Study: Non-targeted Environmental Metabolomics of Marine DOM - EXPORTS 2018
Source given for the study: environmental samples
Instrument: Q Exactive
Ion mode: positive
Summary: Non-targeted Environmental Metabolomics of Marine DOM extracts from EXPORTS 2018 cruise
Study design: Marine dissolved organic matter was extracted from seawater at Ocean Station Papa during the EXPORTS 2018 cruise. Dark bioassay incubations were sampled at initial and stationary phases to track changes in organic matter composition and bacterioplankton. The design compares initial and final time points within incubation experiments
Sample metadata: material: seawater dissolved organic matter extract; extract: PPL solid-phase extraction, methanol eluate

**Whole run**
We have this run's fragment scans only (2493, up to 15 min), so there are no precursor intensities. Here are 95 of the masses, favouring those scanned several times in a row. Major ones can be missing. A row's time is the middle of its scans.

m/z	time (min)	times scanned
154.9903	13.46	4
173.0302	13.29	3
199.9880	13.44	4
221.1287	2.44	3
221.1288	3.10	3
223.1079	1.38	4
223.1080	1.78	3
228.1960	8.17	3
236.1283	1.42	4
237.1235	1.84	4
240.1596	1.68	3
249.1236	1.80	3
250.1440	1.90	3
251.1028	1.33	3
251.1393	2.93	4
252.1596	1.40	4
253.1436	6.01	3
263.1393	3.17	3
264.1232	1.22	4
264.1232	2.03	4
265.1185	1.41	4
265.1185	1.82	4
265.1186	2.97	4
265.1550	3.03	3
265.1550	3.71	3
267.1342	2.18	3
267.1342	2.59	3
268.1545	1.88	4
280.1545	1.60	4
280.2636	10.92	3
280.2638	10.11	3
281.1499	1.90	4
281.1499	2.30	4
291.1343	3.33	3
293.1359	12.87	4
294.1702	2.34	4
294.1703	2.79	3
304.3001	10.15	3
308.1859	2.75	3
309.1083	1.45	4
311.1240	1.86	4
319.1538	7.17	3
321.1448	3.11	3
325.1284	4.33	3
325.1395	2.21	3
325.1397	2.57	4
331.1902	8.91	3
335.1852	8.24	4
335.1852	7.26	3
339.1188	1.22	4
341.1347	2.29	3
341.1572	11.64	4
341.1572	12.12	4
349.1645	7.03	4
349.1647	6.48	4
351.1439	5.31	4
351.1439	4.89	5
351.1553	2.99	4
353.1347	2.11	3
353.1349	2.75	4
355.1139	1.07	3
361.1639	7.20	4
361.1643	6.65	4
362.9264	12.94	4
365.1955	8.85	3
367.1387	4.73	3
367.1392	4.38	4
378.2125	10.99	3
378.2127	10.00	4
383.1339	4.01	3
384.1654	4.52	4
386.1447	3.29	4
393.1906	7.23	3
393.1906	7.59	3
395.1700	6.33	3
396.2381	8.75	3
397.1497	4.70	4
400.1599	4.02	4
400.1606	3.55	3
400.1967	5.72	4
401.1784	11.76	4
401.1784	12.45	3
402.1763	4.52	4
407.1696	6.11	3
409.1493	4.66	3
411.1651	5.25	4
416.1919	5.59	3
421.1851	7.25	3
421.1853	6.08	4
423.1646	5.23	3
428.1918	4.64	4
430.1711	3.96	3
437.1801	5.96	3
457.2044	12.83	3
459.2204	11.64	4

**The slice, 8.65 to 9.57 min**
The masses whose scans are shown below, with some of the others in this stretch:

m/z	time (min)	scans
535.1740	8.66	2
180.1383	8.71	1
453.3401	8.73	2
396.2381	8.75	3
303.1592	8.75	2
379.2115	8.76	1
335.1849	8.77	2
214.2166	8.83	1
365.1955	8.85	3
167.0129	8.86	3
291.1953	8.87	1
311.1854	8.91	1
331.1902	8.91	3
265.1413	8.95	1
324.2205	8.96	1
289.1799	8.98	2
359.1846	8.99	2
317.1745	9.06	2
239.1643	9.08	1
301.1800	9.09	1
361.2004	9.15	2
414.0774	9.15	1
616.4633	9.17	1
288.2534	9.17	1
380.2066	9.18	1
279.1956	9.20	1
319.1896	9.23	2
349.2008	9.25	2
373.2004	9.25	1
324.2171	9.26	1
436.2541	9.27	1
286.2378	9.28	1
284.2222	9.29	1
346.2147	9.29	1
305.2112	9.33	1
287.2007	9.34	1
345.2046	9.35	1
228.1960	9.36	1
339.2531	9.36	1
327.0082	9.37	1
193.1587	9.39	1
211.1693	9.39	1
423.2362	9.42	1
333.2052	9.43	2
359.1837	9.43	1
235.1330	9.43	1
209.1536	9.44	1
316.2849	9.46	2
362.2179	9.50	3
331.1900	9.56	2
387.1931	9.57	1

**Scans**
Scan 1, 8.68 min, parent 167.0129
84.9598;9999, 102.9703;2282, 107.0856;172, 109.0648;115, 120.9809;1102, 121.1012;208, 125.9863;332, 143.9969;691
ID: Likely inorganic or metal-containing ion. Confidence 0.80.

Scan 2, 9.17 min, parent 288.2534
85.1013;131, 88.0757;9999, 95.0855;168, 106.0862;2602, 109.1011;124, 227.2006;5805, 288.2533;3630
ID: C16H33NO3, seen as [M+H]+. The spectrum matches Lauryl diethanolamide, C(CCC)CCCCCCCC(=O)N(CCO)CCO (MSI level 2). The spectrum does not place double bonds or branches. Class: Lipids and lipid-like molecules > Fatty Acyls.
Annotated peaks:
  288.2533 precursor
  227.2006 C14H27O2+
  109.1011 C8H13+
  106.0862 C4H12NO2+
  95.0855 C7H11+
  88.0757 C4H10NO+
  85.1013 C6H13+

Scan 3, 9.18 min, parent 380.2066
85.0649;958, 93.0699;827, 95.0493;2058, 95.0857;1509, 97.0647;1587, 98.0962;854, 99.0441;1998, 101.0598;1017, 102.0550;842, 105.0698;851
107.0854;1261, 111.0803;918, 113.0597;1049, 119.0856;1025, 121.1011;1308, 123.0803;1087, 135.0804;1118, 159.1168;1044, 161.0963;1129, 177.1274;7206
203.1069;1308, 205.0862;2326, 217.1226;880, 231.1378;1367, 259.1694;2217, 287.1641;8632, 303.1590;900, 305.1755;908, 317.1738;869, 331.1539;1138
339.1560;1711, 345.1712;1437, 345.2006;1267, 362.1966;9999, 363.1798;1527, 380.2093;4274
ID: Ion formula C20H30NO6+; adduct and structure open. Confidence 1.00.
Annotated peaks:
  380.2093 precursor
  363.1798 C20H27O6+
  362.1966 C20H28NO5+
  331.1539 C19H23O5+
  317.1738 C19H25O4+
  305.1755 C18H25O4+
  303.1590 C18H23O4+
  287.1641 C18H23O3+
  259.1694 C17H23O2+
  231.1378 C15H19O2+
  217.1226 C14H17O2+
  205.0862 C12H13O3+
  203.1069 C13H15O2+
  177.1274 C12H17O+
  161.0963 C11H13O+
  159.1168 C12H15+
  135.0804 C9H11O+
  121.1011 C9H13+
  119.0856 C9H11+
  113.0597 C6H9O2+
  111.0803 C7H11O+
  107.0854 C8H11+
  105.0698 C8H9+
  102.0550 C4H8NO2+
  101.0598 C5H9O2+
  99.0441 C5H7O2+
  98.0962 C6H12N+
  97.0647 C6H9O+
  95.0857 C7H11+
  95.0493 C6H7O+
  93.0699 C7H9+
  85.0649 C5H9O+

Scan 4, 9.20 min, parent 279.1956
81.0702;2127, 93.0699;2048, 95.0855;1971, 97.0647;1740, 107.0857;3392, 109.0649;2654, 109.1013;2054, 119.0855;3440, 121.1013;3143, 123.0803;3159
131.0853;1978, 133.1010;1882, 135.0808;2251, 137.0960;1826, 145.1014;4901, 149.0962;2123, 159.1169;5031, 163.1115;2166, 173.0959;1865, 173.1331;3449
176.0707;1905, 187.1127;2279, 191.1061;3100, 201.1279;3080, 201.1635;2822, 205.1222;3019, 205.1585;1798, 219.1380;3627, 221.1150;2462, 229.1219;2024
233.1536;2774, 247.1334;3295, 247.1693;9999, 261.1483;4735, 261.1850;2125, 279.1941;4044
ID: Ion formula C17H27O3+; adduct and structure open. Confidence 1.00.
Annotated peaks:
  279.1941 precursor
  261.1850 C17H25O2+
  247.1693 C16H23O2+
  233.1536 C15H21O2+
  219.1380 C14H19O2+
  205.1585 C14H21O+
  205.1222 C13H17O2+
  201.1635 C15H21+
  201.1279 C14H17O+
  191.1061 C12H15O2+
  173.1331 C13H17+
  163.1115 C11H15O+
  159.1169 C12H15+
  149.0962 C10H13O+
  145.1014 C11H13+
  137.0960 C9H13O+
  135.0808 C9H11O+
  133.1010 C10H13+
  131.0853 C10H11+
  121.1013 C9H13+
  119.0855 C9H11+
  109.1013 C8H13+
  109.0649 C7H9O+
  107.0857 C8H11+
  97.0647 C6H9O+
  95.0855 C7H11+
  93.0699 C7H9+
  81.0702 C6H9+

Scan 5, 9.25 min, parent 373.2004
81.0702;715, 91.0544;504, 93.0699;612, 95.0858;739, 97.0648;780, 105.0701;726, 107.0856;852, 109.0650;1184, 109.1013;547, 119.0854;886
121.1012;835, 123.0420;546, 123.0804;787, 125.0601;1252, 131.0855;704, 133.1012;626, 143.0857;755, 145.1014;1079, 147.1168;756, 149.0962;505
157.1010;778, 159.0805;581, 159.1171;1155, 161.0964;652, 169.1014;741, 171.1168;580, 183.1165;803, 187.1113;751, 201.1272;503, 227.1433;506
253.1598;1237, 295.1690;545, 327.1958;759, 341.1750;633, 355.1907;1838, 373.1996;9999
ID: Ion formula C22H29O5+; adduct and structure open. Confidence 1.00.
Annotated peaks:
  373.1996 precursor
  355.1907 C22H27O4+
  341.1750 C21H25O4+
  327.1958 C21H27O3+
  295.1690 C20H23O2+
  253.1598 C18H21O+
  227.1433 C16H19O+
  201.1272 C14H17O+
  187.1113 C13H15O+
  183.1165 C14H15+
  171.1168 C13H15+
  169.1014 C13H13+
  161.0964 C11H13O+
  159.1171 C12H15+
  159.0805 C11H11O+
  157.1010 C12H13+
  149.0962 C10H13O+
  147.1168 C11H15+
  145.1014 C11H13+
  143.0857 C11H11+
  133.1012 C10H13+
  131.0855 C10H11+
  125.0601 C7H9O2+
  121.1012 C9H13+
  119.0854 C9H11+
  109.1013 C8H13+
  109.0650 C7H9O+
  107.0856 C8H11+
  105.0701 C8H9+
  97.0648 C6H9O+
  95.0858 C7H11+
  93.0699 C7H9+
  91.0544 C7H7+
  81.0702 C6H9+
Candidates, with the chance of each:
  Neoquassin, COC1=CC(C)C2CC3OC(O)CC4C(C)=C(OC)C(=O)C(C2(C)C1=O)C34C as [M+H-H2O]+ 0.26
  COC(=O)C(=O)C1CCC2C3CC(=O)C4=CC(=O)CCC4(C)C3CCC12C as [M+H]+ 0.04
  something else 0.70

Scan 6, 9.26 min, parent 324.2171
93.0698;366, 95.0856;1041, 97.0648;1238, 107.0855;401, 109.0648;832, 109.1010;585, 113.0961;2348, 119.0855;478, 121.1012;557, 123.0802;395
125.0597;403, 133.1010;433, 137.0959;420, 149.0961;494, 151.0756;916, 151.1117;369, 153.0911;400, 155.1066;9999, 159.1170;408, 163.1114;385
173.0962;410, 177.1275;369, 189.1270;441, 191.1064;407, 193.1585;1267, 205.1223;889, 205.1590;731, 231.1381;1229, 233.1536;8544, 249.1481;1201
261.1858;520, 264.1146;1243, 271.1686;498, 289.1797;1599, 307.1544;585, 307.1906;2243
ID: Likely formula C18H26O4 ([M+NH4]+, ion C18H30NO4+). Confidence 0.93.
Annotated peaks:
  307.1906 C18H27O4+
  289.1797 C18H25O3+
  271.1686 C18H23O2+
  261.1858 C17H25O2+
  249.1481 C15H21O3+
  233.1536 C15H21O2+
  231.1381 C15H19O2+
  205.1590 C14H21O+
  205.1223 C13H17O2+
  193.1585 C13H21O+
  191.1064 C12H15O2+
  189.1270 C13H17O+
  173.0962 C12H13O+
  159.1170 C12H15+
  155.1066 C9H15O2+
  151.0756 C9H11O2+
  149.0961 C10H13O+
  137.0959 C9H13O+
  133.1010 C10H13+
  125.0597 C7H9O2+
  121.1012 C9H13+
  119.0855 C9H11+
  113.0961 C7H13O+
  109.1010 C8H13+
  109.0648 C7H9O+
  107.0855 C8H11+
  97.0648 C6H9O+
  95.0856 C7H11+

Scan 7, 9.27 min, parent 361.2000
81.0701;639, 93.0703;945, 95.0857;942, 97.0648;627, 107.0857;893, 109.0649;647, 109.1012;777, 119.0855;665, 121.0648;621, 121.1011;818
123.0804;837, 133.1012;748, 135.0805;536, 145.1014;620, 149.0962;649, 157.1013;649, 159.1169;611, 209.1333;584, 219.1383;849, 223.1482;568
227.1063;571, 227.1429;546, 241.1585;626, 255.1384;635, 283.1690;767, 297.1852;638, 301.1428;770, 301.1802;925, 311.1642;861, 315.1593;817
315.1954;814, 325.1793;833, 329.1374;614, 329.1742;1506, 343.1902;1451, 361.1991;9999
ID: Tentative composition C21H29O5+. Confidence 0.81.
Annotated peaks:
  361.1991 precursor
  343.1902 C21H27O4+
  329.1742 C20H25O4+
  325.1793 C21H25O3+
  315.1954 C20H27O3+
  315.1593 C19H23O4+
  311.1642 C20H23O3+
  301.1802 C19H25O3+
  301.1428 C18H21O4+
  297.1852 C20H25O2+
  283.1690 C19H23O2+
  255.1384 C17H19O2+
  241.1585 C17H21O+
  227.1429 C16H19O+
  227.1063 C15H15O2+
  223.1482 C17H19+
  219.1383 C14H19O2+
  209.1333 C16H17+
  159.1169 C12H15+
  157.1013 C12H13+
  149.0962 C10H13O+
  145.1014 C11H13+
  135.0805 C9H11O+
  133.1012 C10H13+
  121.1011 C9H13+
  121.0648 C8H9O+
  119.0855 C9H11+
  109.1012 C8H13+
  109.0649 C7H9O+
  107.0857 C8H11+
  97.0648 C6H9O+
  95.0857 C7H11+
  93.0703 C7H9+
  81.0701 C6H9+

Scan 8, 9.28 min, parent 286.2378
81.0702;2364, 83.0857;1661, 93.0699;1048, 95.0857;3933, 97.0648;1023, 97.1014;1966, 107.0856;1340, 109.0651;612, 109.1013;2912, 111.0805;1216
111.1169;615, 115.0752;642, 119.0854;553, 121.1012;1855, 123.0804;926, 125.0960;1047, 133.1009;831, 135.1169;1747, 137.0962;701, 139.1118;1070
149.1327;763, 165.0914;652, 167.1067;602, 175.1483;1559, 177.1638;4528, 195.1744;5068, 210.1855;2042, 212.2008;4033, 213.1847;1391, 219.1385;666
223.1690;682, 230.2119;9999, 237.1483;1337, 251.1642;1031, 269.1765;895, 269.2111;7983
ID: Ion formula C16H32NO3+; adduct and structure open. Confidence 0.97.
Annotated peaks:
  269.2111 C16H29O3+
  230.2119 C13H28NO2+
  223.1690 C14H23O2+
  213.1847 C13H25O2+
  212.2008 C13H26NO+
  210.1855 C13H24NO+
  195.1744 C13H23O+
  177.1638 C13H21+
  175.1483 C13H19+
  149.1327 C11H17+
  139.1118 C9H15O+
  137.0962 C9H13O+
  135.1169 C10H15+
  133.1009 C10H13+
  125.0960 C8H13O+
  121.1012 C9H13+
  119.0854 C9H11+
  115.0752 C6H11O2+
  111.1169 C8H15+
  111.0805 C7H11O+
  109.1013 C8H13+
  109.0651 C7H9O+
  107.0856 C8H11+
  97.1014 C7H13+
  97.0648 C6H9O+
  95.0857 C7H11+
  93.0699 C7H9+
  83.0857 C6H11+
  81.0702 C6H9+

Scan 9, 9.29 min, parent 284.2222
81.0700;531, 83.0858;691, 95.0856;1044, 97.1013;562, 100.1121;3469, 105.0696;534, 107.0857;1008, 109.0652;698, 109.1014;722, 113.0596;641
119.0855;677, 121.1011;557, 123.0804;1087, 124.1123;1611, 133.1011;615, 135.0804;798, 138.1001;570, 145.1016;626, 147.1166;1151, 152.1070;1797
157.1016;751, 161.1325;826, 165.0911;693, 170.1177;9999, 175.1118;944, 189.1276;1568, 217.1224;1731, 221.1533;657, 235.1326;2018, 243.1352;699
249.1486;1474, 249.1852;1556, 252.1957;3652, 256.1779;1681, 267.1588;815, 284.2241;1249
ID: Tentative composition C16H30NO3+. Confidence 0.88.
Annotated peaks:
  284.2241 precursor
  252.1957 C15H26NO2+
  249.1852 C16H25O2+
  221.1533 C14H21O2+
  189.1276 C13H17O+
  170.1177 C9H16NO2+
  152.1070 C9H14NO+
  147.1166 C11H15+
  145.1016 C11H13+
  135.0804 C9H11O+
  133.1011 C10H13+
  124.1123 C8H14N+
  121.1011 C9H13+
  119.0855 C9H11+
  113.0596 C6H9O2+
  109.1014 C8H13+
  109.0652 C7H9O+
  107.0857 C8H11+
  105.0696 C8H9+
  100.1121 C6H14N+
  97.1013 C7H13+
  95.0856 C7H11+
  83.0858 C6H11+
  81.0700 C6H9+

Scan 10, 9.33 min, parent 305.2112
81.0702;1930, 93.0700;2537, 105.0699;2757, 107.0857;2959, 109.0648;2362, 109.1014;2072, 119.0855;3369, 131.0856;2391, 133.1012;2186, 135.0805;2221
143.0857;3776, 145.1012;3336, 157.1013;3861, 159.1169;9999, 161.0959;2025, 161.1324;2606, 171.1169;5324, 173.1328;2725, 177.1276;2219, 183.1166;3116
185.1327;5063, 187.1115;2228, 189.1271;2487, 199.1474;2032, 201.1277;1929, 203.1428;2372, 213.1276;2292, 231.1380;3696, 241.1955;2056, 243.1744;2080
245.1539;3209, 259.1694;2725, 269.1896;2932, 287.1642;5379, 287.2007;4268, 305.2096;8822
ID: Ion formula C19H29O3+; adduct and structure open. Confidence 1.00.
Annotated peaks:
  305.2096 precursor
  287.2007 C19H27O2+
  269.1896 C19H25O+
  259.1694 C17H23O2+
  245.1539 C16H21O2+
  243.1744 C17H23O+
  241.1955 C18H25+
  231.1380 C15H19O2+
  203.1428 C14H19O+
  201.1277 C14H17O+
  199.1474 C15H19+
  189.1271 C13H17O+
  187.1115 C13H15O+
  185.1327 C14H17+
  177.1276 C12H17O+
  173.1328 C13H17+
  171.1169 C13H15+
  161.1324 C12H17+
  161.0959 C11H13O+
  159.1169 C12H15+
  157.1013 C12H13+
  145.1012 C11H13+
  143.0857 C11H11+
  135.0805 C9H11O+
  133.1012 C10H13+
  131.0856 C10H11+
  119.0855 C9H11+
  109.1014 C8H13+
  109.0648 C7H9O+
  107.0857 C8H11+
  105.0699 C8H9+
  93.0700 C7H9+
  81.0702 C6H9+

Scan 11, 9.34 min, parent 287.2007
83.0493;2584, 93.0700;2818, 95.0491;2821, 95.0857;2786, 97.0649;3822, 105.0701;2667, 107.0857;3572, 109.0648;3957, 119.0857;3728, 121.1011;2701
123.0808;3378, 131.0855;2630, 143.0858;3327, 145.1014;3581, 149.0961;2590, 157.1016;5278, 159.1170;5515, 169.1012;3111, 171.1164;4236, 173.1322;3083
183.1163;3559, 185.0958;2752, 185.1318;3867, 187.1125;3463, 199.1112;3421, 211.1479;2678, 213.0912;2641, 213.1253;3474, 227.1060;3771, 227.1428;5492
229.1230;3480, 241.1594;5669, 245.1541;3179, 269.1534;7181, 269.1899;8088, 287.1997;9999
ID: Ion formula C19H27O2+; adduct and structure open. Confidence 1.00.
Annotated peaks:
  287.1997 precursor
  269.1899 C19H25O+
  245.1541 C16H21O2+
  241.1594 C17H21O+
  229.1230 C15H17O2+
  227.1428 C16H19O+
  211.1479 C16H19+
  199.1112 C14H15O+
  187.1125 C13H15O+
  185.1318 C14H17+
  185.0958 C13H13O+
  183.1163 C14H15+
  173.1322 C13H17+
  171.1164 C13H15+
  169.1012 C13H13+
  159.1170 C12H15+
  157.1016 C12H13+
  149.0961 C10H13O+
  145.1014 C11H13+
  143.0858 C11H11+
  131.0855 C10H11+
  121.1011 C9H13+
  119.0857 C9H11+
  109.0648 C7H9O+
  107.0857 C8H11+
  105.0701 C8H9+
  97.0649 C6H9O+
  95.0857 C7H11+
  95.0491 C6H7O+
  93.0700 C7H9+
  83.0493 C5H7O+

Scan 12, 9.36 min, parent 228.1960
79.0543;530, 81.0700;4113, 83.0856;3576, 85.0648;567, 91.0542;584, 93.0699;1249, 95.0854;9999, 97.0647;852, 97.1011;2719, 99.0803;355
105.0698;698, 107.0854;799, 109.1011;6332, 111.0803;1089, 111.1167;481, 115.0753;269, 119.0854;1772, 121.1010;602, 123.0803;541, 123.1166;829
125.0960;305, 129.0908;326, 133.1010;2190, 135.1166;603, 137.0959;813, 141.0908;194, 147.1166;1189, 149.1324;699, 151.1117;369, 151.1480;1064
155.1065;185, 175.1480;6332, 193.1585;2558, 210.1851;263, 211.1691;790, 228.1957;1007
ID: Ion formula C13H26NO2+; adduct and structure open. Confidence 1.00. Class: Fatty Acyls.
Annotated peaks:
  228.1957 precursor
  211.1691 C13H23O2+
  193.1585 C13H21O+
  175.1480 C13H19+
  151.1480 C11H19+
  149.1324 C11H17+
  147.1166 C11H15+
  135.1166 C10H15+
  133.1010 C10H13+
  123.1166 C9H15+
  121.1010 C9H13+
  119.0854 C9H11+
  111.1167 C8H15+
  111.0803 C7H11O+
  109.1011 C8H13+
  107.0854 C8H11+
  105.0698 C8H9+
  97.1011 C7H13+
  97.0647 C6H9O+
  95.0854 C7H11+
  93.0699 C7H9+
  91.0542 C7H7+
  85.0648 C5H9O+
  83.0856 C6H11+
  81.0700 C6H9+
  79.0543 C6H7+

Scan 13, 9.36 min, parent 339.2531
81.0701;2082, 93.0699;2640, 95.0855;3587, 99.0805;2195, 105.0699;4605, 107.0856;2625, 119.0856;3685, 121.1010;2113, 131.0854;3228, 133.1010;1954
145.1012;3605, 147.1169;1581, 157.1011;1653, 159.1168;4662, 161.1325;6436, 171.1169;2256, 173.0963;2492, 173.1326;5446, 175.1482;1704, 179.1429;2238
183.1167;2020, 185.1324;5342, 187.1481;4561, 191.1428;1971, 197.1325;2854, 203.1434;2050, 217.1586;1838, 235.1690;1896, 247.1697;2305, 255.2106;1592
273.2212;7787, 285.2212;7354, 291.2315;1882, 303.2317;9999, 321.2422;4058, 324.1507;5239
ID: Ion formula C20H35O4+; adduct and structure open. Confidence 1.00.
Annotated peaks:
  321.2422 C20H33O3+
  303.2317 C20H31O2+
  291.2315 C19H31O2+
  285.2212 C20H29O+
  273.2212 C19H29O+
  255.2106 C19H27+
  235.1690 C15H23O2+
  191.1428 C13H19O+
  185.1324 C14H17+
  183.1167 C14H15+
  179.1429 C12H19O+
  175.1482 C13H19+
  173.1326 C13H17+
  173.0963 C12H13O+
  171.1169 C13H15+
  161.1325 C12H17+
  159.1168 C12H15+
  157.1011 C12H13+
  147.1169 C11H15+
  145.1012 C11H13+
  133.1010 C10H13+
  131.0854 C10H11+
  121.1010 C9H13+
  119.0856 C9H11+
  107.0856 C8H11+
  105.0699 C8H9+
  99.0805 C6H11O+
  95.0855 C7H11+
  93.0699 C7H9+
  81.0701 C6H9+

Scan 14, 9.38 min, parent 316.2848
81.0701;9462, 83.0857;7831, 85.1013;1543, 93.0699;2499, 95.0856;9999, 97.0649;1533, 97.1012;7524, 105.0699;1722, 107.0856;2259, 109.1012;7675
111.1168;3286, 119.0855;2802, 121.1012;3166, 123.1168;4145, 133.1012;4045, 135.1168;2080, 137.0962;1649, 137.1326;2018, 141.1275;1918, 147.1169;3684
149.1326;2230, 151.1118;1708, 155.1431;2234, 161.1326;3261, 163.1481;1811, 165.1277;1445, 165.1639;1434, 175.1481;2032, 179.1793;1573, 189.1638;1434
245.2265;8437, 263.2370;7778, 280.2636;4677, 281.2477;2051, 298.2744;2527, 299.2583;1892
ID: Ion formula C18H38NO3+; adduct and structure open. Confidence 1.00.
Annotated peaks:
  299.2583 C18H35O3+
  298.2744 C18H36NO2+
  281.2477 C18H33O2+
  280.2636 C18H34NO+
  263.2370 C18H31O+
  245.2265 C18H29+
  165.1639 C12H21+
  165.1277 C11H17O+
  163.1481 C12H19+
  161.1326 C12H17+
  155.1431 C10H19O+
  151.1118 C10H15O+
  149.1326 C11H17+
  147.1169 C11H15+
  141.1275 C9H17O+
  137.1326 C10H17+
  137.0962 C9H13O+
  135.1168 C10H15+
  133.1012 C10H13+
  123.1168 C9H15+
  121.1012 C9H13+
  119.0855 C9H11+
  111.1168 C8H15+
  109.1012 C8H13+
  107.0856 C8H11+
  105.0699 C8H9+
  97.1012 C7H13+
  97.0649 C6H9O+
  95.0856 C7H11+
  93.0699 C7H9+
  85.1013 C6H13+
  83.0857 C6H11+
  81.0701 C6H9+

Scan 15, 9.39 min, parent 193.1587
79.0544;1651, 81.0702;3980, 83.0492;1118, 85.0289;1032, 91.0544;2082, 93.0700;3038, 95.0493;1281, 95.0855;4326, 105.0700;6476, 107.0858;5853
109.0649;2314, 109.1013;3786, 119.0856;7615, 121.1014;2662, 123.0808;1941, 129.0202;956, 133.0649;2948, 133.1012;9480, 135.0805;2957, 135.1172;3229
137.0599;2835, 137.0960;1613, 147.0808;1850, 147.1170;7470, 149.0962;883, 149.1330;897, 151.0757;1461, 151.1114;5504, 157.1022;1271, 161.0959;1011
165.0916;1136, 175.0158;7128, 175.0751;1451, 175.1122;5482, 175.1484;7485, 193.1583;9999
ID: Ion formula C13H21O+; adduct and structure open. Possibly formed in the source. Confidence 1.00.
Annotated peaks:
  193.1583 precursor
  175.1484 C13H19+
  151.1114 C10H15O+
  149.1330 C11H17+
  149.0962 C10H13O+
  147.1170 C11H15+
  137.0960 C9H13O+
  135.1172 C10H15+
  135.0805 C9H11O+
  133.1012 C10H13+
  121.1014 C9H13+
  119.0856 C9H11+
  109.1013 C8H13+
  109.0649 C7H9O+
  107.0858 C8H11+
  105.0700 C8H9+
  95.0855 C7H11+
  95.0493 C6H7O+
  93.0700 C7H9+
  91.0544 C7H7+
  83.0492 C5H7O+
  81.0702 C6H9+
  79.0544 C6H7+

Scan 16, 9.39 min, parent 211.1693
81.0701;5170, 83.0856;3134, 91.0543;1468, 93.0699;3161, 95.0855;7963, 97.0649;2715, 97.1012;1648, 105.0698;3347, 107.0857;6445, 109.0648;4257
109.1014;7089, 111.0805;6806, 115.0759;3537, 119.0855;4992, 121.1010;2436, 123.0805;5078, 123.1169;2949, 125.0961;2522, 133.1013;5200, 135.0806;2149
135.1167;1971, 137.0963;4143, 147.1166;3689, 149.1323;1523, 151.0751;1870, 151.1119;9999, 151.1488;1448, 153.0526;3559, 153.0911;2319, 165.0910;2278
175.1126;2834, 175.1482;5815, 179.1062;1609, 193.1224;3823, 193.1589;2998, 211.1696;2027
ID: Likely formula C13H22O2 ([M+H]+, ion C13H23O2+). Confidence 0.96.
Annotated peaks:
  211.1696 precursor
  193.1589 C13H21O+
  175.1482 C13H19+
  153.0911 C9H13O2+
  151.1488 C11H19+
  151.1119 C10H15O+
  149.1323 C11H17+
  147.1166 C11H15+
  137.0963 C9H13O+
  135.1167 C10H15+
  133.1013 C10H13+
  125.0961 C8H13O+
  123.1169 C9H15+
  121.1010 C9H13+
  115.0759 C6H11O2+
  111.0805 C7H11O+
  109.1014 C8H13+
  109.0648 C7H9O+
  107.0857 C8H11+
  105.0698 C8H9+
  97.1012 C7H13+
  97.0649 C6H9O+
  95.0855 C7H11+
  93.0699 C7H9+
  91.0543 C7H7+
  83.0856 C6H11+
  81.0701 C6H9+

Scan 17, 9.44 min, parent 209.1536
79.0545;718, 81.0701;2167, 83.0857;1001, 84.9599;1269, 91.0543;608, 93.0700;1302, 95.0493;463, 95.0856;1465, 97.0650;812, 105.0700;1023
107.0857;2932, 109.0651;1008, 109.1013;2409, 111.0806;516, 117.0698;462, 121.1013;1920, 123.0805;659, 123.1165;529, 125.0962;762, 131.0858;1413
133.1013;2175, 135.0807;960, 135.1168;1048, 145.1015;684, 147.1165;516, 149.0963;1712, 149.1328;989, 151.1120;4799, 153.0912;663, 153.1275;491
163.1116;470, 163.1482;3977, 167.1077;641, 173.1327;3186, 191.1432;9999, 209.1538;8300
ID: Ion formula C13H21O2+; adduct and structure open. Confidence 1.00.
Annotated peaks:
  209.1538 precursor
  191.1432 C13H19O+
  173.1327 C13H17+
  167.1077 C10H15O2+
  163.1482 C12H19+
  163.1116 C11H15O+
  153.1275 C10H17O+
  153.0912 C9H13O2+
  151.1120 C10H15O+
  149.1328 C11H17+
  149.0963 C10H13O+
  147.1165 C11H15+
  145.1015 C11H13+
  135.1168 C10H15+
  135.0807 C9H11O+
  133.1013 C10H13+
  131.0858 C10H11+
  125.0962 C8H13O+
  123.1165 C9H15+
  121.1013 C9H13+
  111.0806 C7H11O+
  109.1013 C8H13+
  109.0651 C7H9O+
  107.0857 C8H11+
  105.0700 C8H9+
  97.0650 C6H9O+
  95.0856 C7H11+
  95.0493 C6H7O+
  93.0700 C7H9+
  91.0543 C7H7+
  83.0857 C6H11+
  81.0701 C6H9+
  79.0545 C6H7+

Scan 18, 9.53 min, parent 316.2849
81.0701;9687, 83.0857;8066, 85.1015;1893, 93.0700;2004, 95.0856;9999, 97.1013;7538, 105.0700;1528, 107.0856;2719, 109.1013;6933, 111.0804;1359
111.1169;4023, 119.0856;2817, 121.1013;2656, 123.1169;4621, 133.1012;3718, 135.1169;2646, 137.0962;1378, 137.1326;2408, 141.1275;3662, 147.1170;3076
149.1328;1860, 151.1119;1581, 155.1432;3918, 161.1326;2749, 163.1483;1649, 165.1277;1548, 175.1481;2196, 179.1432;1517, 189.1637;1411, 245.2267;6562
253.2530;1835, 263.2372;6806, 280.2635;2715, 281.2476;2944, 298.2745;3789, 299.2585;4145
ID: Ion formula C18H38NO3+; adduct and structure open. Confidence 1.00.
Annotated peaks:
  299.2585 C18H35O3+
  298.2745 C18H36NO2+
  281.2476 C18H33O2+
  280.2635 C18H34NO+
  263.2372 C18H31O+
  253.2530 C17H33O+
  245.2267 C18H29+
  165.1277 C11H17O+
  163.1483 C12H19+
  161.1326 C12H17+
  155.1432 C10H19O+
  151.1119 C10H15O+
  149.1328 C11H17+
  147.1170 C11H15+
  141.1275 C9H17O+
  137.1326 C10H17+
  137.0962 C9H13O+
  135.1169 C10H15+
  133.1012 C10H13+
  123.1169 C9H15+
  121.1013 C9H13+
  119.0856 C9H11+
  111.1169 C8H15+
  111.0804 C7H11O+
  109.1013 C8H13+
  107.0856 C8H11+
  105.0700 C8H9+
  97.1013 C7H13+
  95.0856 C7H11+
  93.0700 C7H9+
  85.1015 C6H13+
  83.0857 C6H11+
  81.0701 C6H9+

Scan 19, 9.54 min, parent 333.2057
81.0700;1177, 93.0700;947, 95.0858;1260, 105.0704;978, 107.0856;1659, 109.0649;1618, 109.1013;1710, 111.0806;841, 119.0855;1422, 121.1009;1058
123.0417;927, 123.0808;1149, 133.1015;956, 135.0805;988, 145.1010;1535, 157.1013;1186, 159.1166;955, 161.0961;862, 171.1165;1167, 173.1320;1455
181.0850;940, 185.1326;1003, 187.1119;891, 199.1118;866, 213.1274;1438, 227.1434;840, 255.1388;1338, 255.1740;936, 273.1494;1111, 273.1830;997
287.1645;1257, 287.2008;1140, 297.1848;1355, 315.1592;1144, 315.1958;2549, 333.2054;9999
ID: Ion formula C20H29O4+; adduct and structure open. Confidence 0.99.
Annotated peaks:
  333.2054 precursor
  315.1958 C20H27O3+
  297.1848 C20H25O2+
  287.2008 C19H27O2+
  287.1645 C18H23O3+
  273.1494 C17H21O3+
  255.1740 C18H23O+
  255.1388 C17H19O2+
  227.1434 C16H19O+
  213.1274 C15H17O+
  199.1118 C14H15O+
  187.1119 C13H15O+
  185.1326 C14H17+
  181.0850 C10H13O3+
  173.1320 C13H17+
  171.1165 C13H15+
  161.0961 C11H13O+
  159.1166 C12H15+
  157.1013 C12H13+
  145.1010 C11H13+
  135.0805 C9H11O+
  133.1015 C10H13+
  121.1009 C9H13+
  119.0855 C9H11+
  111.0806 C7H11O+
  109.1013 C8H13+
  109.0649 C7H9O+
  107.0856 C8H11+
  105.0704 C8H9+
  95.0858 C7H11+
  93.0700 C7H9+
  81.0700 C6H9+

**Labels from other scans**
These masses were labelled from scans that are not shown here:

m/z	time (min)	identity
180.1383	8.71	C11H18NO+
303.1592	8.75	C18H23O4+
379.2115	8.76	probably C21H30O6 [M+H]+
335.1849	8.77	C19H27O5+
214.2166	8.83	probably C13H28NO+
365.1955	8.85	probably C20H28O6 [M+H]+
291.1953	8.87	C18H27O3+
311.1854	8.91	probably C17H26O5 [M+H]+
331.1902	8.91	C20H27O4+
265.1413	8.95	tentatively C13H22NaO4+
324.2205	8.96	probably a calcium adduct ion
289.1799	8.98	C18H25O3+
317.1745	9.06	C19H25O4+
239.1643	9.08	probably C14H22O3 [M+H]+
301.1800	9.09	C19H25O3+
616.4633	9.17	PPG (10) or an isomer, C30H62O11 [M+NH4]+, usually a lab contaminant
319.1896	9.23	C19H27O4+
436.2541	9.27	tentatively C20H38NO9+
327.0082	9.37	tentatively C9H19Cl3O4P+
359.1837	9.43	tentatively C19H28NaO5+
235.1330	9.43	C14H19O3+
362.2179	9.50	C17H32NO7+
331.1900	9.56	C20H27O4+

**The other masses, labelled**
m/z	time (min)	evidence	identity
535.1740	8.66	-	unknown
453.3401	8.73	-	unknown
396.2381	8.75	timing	probably [M+NH4]+ of the molecule that gives 379.2115 (C21H30O6)
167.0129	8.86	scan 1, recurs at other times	probably an inorganic or metal-containing ion (perhaps background, or a peak's tail)
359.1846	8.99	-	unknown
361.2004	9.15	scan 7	tentatively C21H29O5+
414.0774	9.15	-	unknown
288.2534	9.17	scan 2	putatively Lauryl diethanolamide or an isomer, C16H33NO3 [M+H]+, usually a lab contaminant
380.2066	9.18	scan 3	C20H30NO6+
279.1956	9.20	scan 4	C17H27O3+
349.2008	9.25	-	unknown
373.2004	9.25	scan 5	C22H29O5+
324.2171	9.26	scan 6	probably C18H26O4 [M+NH4]+
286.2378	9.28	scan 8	C16H32NO3+
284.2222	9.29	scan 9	tentatively C16H30NO3+
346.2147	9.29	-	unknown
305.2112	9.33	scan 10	C19H29O3+
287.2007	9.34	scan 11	C19H27O2+
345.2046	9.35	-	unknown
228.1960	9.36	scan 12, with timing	probably [M+NH4]+ of the molecule that gives 211.1693 (C13H22O2)
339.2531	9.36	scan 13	C20H35O4+
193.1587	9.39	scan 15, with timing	probably [M+H-H2O]+ of the molecule that gives 211.1693 (C13H22O2)
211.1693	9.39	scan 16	probably C13H22O2 [M+H]+
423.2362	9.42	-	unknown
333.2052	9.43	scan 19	C20H29O4+
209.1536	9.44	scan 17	C13H21O2+
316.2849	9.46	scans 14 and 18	C18H38NO3+
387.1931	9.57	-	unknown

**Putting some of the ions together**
- At 8.76 min, 2 masses probably come from one molecule, C21H30O6: 379.2115 [M+H]+ and 396.2381 [M+NH4]+.
- At 9.39 min, 3 masses probably come from one molecule, C13H22O2: 211.1693 [M+H]+, 228.1960 [M+NH4]+ and 193.1587 [M+H-H2O]+.